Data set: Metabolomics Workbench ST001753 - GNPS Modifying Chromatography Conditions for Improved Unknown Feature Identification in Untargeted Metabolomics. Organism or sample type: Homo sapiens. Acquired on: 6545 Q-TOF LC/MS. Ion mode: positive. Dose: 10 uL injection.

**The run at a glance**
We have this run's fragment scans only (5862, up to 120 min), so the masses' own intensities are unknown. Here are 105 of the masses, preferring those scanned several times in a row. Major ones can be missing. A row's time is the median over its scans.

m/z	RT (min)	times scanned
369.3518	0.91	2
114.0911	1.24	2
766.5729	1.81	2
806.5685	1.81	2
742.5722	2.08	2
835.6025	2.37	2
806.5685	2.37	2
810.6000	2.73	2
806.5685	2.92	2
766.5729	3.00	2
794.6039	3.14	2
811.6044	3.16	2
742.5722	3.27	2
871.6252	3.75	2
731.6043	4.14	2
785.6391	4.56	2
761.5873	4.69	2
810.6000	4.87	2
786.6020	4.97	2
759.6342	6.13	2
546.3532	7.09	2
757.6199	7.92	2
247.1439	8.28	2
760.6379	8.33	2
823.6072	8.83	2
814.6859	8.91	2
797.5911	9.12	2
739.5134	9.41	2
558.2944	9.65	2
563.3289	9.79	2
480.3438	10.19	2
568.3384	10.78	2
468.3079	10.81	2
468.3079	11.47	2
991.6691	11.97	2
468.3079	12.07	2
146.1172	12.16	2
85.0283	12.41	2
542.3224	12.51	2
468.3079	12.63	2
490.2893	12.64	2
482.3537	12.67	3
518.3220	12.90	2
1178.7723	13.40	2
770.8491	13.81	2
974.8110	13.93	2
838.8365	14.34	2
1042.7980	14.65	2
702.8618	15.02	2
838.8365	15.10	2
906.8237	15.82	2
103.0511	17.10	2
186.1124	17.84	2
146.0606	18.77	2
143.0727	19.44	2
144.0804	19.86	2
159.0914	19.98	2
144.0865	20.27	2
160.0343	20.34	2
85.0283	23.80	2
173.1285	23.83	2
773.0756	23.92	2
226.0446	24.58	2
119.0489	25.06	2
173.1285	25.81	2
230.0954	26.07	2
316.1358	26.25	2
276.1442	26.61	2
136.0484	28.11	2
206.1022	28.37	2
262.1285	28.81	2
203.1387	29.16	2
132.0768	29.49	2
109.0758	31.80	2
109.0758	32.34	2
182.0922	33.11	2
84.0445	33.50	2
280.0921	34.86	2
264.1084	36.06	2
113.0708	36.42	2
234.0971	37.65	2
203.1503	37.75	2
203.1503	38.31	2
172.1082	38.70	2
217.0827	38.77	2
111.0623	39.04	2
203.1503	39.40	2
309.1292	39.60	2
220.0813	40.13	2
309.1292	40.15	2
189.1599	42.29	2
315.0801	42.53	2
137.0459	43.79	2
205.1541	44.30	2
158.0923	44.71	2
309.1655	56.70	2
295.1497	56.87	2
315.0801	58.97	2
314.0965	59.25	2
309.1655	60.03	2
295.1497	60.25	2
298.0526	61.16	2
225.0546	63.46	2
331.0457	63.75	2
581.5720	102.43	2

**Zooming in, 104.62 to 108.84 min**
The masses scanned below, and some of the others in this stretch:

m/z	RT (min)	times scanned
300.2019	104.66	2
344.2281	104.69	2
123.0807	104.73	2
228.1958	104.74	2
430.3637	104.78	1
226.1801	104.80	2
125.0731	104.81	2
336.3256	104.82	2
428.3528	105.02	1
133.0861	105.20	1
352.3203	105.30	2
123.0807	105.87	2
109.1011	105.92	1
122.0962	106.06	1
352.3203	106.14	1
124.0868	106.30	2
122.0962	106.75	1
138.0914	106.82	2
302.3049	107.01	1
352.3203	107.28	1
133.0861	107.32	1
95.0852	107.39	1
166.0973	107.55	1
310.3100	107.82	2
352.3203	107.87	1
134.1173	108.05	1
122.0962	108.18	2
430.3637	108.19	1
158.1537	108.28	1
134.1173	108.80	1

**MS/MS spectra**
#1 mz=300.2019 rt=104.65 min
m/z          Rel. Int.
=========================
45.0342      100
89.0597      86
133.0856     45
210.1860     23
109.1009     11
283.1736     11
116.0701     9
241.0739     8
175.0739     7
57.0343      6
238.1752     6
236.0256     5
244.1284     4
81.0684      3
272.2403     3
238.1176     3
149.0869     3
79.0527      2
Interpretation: Assigned ions: 133.0856 C6H13O3+, 109.1009 C8H13+, 89.0597 C4H9O2+, 45.0342 C2H5O+. Likely Hexaethylene glycol, OCCOCCOCCOCCOCCOCCO (C12H26O7, [M+NH4]+). Estimated probability 0.88.
Structure candidates for C12H26O7 [M+NH4]+, most likely first: Hexaethylene glycol, OCCOCCOCCOCCOCCOCCO (0.88) | none of these (0.12)

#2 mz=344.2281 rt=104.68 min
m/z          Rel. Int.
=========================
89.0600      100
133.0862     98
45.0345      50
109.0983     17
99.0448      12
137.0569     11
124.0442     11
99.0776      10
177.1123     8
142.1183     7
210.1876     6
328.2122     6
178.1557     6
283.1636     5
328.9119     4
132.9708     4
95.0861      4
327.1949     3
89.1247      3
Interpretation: heptaethylene glycol, OCCOCCOCCOCCOCCOCCOCCO; C14H30O8, [M+NH4]+. No standard was run. Estimated probability 0.91. Class: Organooxygen compounds. This scan alone may not settle the call.
Structure candidates for C14H30O8 [M+NH4]+, most likely first: heptaethylene glycol, OCCOCCOCCOCCOCCOCCOCCO (0.91) | none of these (0.09)

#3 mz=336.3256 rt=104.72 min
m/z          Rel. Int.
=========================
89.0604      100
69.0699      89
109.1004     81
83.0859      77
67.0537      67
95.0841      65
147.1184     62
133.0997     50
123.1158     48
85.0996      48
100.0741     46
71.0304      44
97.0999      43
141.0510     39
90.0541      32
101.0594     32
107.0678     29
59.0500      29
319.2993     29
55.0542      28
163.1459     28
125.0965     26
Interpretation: Losses from the precursor: NH3 to 319.2993. Tentative composition C22H42NO+.

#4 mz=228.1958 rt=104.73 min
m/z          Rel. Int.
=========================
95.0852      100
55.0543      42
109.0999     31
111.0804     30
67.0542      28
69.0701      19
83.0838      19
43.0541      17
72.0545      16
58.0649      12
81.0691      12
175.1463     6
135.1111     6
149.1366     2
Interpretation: Assigned ions: 95.0852 C7H11+, 55.0543 C4H7+. Ion C13H26NO2+, likely [M+H]+ of C13H25NO2; structure open. Estimated probability 0.79.

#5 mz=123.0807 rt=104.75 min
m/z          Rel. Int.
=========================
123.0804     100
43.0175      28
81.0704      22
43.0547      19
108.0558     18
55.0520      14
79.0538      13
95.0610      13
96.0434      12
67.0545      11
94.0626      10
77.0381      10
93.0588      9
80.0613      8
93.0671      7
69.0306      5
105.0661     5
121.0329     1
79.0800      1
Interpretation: Losses from the precursor: C2H2O to 81.0704, C2H6O to 77.0381. Ion C8H11O+, likely [M+H]+ of C8H10O; structure open. This scan alone may not settle the call. Estimated probability 0.72.
Structure candidates for C8H10O [M+H]+, most likely first: 2,6-Xylenol, Cc1cccc(C)c1O (0.11) | none of these (0.89)

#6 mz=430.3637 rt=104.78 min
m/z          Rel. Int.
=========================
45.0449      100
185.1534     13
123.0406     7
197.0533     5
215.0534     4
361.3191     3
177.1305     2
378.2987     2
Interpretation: Ranked ion formulas (unconfirmed): C23H48N3O4+, score 0.71. The first would be C23H47N3O4 as [M+H]+.

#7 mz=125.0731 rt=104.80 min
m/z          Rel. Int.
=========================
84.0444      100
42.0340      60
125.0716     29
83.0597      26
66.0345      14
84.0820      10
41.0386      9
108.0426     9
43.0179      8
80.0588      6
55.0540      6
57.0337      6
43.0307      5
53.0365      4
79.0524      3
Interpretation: Fragments: 84.0444 C4H6NO+, 83.0597 C4H7N2+, 66.0345 C4H4N+, 43.0179 C2H3O+, 42.0340 C2H4N+, 41.0386 C3H5+. Tentative composition C6H9N2O+. Estimated probability 0.90.

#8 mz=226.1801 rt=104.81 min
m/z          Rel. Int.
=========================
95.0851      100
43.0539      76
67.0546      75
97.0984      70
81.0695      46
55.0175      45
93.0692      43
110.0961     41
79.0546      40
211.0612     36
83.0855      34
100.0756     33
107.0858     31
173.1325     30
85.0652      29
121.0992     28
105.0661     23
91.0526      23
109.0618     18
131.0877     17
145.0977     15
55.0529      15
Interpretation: Fragment formulas: 95.0851 C7H11+, 93.0692 C7H9+, 81.0695 C6H9+, 67.0546 C5H7+, 55.0175 C3H3O+, 43.0539 C3H7+. Tentative composition C13H24NO2+. Estimated probability 0.87.

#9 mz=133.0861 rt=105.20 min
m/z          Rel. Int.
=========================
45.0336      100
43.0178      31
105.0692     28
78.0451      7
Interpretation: Assigned product ions: 45.0336 C2H5O+, 43.0178 C2H3O+. The ion is C6H13O3+. May be an in-source fragment. Estimated probability 0.96.

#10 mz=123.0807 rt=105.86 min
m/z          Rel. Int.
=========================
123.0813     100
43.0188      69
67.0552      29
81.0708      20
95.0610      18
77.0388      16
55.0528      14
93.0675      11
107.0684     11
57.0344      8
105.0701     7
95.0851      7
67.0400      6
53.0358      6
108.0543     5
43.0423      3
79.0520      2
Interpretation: Losses from the precursor: H2O to 105.0701, CO to 95.0851, C2H2O to 81.0708, C2H6O to 77.0388. The ion is C8H11O+. This scan alone may not settle the call.

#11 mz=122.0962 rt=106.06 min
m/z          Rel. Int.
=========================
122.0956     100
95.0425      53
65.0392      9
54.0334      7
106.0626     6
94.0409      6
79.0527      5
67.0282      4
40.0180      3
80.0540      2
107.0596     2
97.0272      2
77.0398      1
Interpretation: Losses from the precursor: C5H8 to 54.0334. Peaks explained: 65.0392 C5H5+, 54.0334 C3H4N+, 40.0180 C2H2N+. Ion C8H12N+, likely [M+H]+ of C8H11N; structure open.

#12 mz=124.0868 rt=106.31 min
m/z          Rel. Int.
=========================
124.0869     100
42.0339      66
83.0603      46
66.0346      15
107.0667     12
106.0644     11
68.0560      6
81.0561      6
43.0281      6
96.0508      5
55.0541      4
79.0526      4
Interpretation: The ion is C6H10N3+. This scan alone may not settle the call. Estimated probability 0.98.

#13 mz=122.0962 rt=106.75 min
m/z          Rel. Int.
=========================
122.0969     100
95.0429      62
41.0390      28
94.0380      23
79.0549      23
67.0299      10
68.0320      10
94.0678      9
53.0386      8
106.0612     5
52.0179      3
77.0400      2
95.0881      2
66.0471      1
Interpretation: The ion is C8H12N+.

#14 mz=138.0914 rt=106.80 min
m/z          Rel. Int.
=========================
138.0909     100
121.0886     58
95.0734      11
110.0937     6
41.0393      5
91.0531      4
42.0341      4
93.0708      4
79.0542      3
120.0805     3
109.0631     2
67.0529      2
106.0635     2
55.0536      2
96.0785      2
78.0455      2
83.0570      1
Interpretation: Assigned ions: 42.0341 C2H4N+, 41.0393 C3H5+. Ion C8H12NO+, likely [M+H]+ of C8H11NO; structure open. Estimated probability 0.73.
Structure candidates, most likely first: 2,4,6-Trimethylpyridine 1-oxide, Cc1cc(C)[n+]([O-])c(C)c1 as [M+H]+ (0.25) | 1-hydroxy-2,4,5-trimethylpyridin-1-ium, Cc1cc(C)[n+](O)cc1C as [M]+ (0.13) | 1-hydroxy-2,3,6-trimethylpyridin-1-ium, Cc1ccc(C)[n+](O)c1C as [M]+ (0.09) | 1-hydroxy-2,3,4-trimethylpyridin-1-ium, Cc1cc[n+](O)c(C)c1C as [M]+ (0.07) | 2,3,5-trimethyl-1-oxidopyridin-1-ium, Cc1cc(C)c(C)[n+]([O-])c1 as [M+H]+ (0.04) | none of these (0.42)

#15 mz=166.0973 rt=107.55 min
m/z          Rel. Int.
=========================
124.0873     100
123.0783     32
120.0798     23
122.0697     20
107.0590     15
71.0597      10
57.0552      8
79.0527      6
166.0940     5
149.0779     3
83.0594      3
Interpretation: Losses from the precursor: C2H2O to 124.0873. Fragment formulas: 124.0873 C6H10N3+, 71.0597 C3H7N2+. Ion C8H12N3O+, likely [M+H]+ of C8H11N3O; structure open. Estimated probability 0.89.
Structure candidates for C8H11N3O [M+H]+, most likely first: N-(2,3-diaminophenyl)acetamide, CC(=O)Nc1cccc(N)c1N (in silico) (0.06) | CC(=O)Nc1cc(C)cc(N)n1 (in silico) (0.04) | CC(=O)Nc1ccc(C)c(N)n1 (in silico) (0.03) | none of these (0.87)

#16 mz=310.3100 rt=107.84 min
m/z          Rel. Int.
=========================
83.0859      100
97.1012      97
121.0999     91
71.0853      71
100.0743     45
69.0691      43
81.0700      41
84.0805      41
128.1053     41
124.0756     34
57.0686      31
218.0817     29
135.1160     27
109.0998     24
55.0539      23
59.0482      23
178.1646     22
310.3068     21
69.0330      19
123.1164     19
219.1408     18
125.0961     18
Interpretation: The ion is C20H40NO+. Estimated probability 0.95.

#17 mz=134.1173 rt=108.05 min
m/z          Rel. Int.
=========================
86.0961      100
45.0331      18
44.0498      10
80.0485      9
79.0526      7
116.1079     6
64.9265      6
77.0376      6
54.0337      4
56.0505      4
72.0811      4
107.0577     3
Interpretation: Assigned product ions: 86.0961 C5H12N+, 45.0331 C2H5O+, 44.0498 C2H6N+. Ion C6H16NO2+, likely [M+H]+ of C6H15NO2; structure open. Estimated probability 0.88.

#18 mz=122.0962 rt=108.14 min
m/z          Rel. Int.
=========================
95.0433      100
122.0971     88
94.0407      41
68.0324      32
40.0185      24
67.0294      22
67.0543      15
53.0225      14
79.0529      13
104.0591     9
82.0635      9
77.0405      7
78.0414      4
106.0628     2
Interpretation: Fragment formulas: 67.0543 C5H7+, 40.0185 C2H2N+. Ion C8H12N+, likely [M+H]+ of C8H11N; structure open.

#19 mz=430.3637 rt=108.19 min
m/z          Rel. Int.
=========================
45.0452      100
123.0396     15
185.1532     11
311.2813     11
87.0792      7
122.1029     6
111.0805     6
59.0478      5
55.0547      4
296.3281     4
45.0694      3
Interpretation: Ranked ion formulas (unconfirmed): C23H48N3O4+, score 0.71. The first would be C23H47N3O4 as [M+H]+. If C23H48N3O4+: assigned ions: 185.1532 C11H21O2+, 123.0396 C2H7N2O4+, 111.0805 C7H11O+.

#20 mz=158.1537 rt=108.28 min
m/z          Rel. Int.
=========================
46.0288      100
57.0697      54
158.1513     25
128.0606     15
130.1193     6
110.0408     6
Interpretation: Assigned product ions: 57.0697 C4H9+, 46.0288 CH4NO+. Ion C9H20NO+, likely [M+H]+ of C9H19NO; structure open. Estimated probability 0.88.

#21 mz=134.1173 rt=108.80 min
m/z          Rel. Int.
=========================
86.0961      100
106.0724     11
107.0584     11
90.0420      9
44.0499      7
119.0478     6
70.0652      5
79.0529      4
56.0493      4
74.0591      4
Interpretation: Assigned product ions: 86.0961 C5H12N+, 44.0499 C2H6N+. Ion C6H16NO2+, likely [M+H]+ of C6H15NO2; structure open. Estimated probability 0.91.

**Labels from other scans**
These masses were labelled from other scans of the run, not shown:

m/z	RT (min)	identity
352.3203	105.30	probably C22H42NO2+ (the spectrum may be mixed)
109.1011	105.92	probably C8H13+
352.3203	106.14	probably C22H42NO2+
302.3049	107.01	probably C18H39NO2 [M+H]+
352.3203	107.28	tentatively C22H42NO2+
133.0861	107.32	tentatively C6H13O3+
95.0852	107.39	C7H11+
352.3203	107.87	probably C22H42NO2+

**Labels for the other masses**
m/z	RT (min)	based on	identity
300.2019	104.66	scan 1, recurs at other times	likely Hexaethylene glycol, C12H26O7 [M+NH4]+, usually a lab contaminant (perhaps background, or a peak's tail)
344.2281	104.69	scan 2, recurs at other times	likely heptaethylene glycol, C14H30O8 [M+NH4]+, usually a lab contaminant (perhaps background, or a peak's tail)
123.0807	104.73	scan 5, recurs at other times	probably C8H10O [M+H]+ (perhaps background, or a peak's tail)
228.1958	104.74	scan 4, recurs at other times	probably C13H25NO2 [M+H]+ (perhaps background, or a peak's tail)
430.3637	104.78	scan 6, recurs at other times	unknown (perhaps background, or a peak's tail)
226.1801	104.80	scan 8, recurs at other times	tentatively C13H24NO2+ (perhaps background, or a peak's tail)
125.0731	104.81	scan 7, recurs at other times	tentatively C6H9N2O+ (perhaps background, or a peak's tail)
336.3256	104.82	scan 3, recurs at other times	tentatively C22H42NO+ (perhaps background, or a peak's tail)
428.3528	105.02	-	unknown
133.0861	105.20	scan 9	C6H13O3+
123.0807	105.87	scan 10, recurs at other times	probably C8H11O+ (perhaps background, or a peak's tail)
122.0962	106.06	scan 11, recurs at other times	probably C8H11N [M+H]+ (perhaps background, or a peak's tail)
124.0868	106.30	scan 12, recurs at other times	probably C6H10N3+ (perhaps background, or a peak's tail)
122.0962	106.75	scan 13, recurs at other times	probably C8H12N+ (perhaps background, or a peak's tail)
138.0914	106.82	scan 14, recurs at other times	probably C8H11NO [M+H]+ (perhaps background, or a peak's tail)
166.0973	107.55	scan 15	probably C8H11N3O [M+H]+
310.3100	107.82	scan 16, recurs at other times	C20H40NO+ (perhaps background, or a peak's tail)
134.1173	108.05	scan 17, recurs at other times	probably C6H15NO2 [M+H]+ (perhaps background, or a peak's tail)
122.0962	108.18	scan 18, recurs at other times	probably C8H11N [M+H]+ (perhaps background, or a peak's tail)
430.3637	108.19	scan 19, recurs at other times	unknown (perhaps background, or a peak's tail)
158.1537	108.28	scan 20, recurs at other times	probably C9H19NO [M+H]+ (perhaps background, or a peak's tail)
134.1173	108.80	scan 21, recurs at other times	probably C6H15NO2 [M+H]+ (perhaps background, or a peak's tail)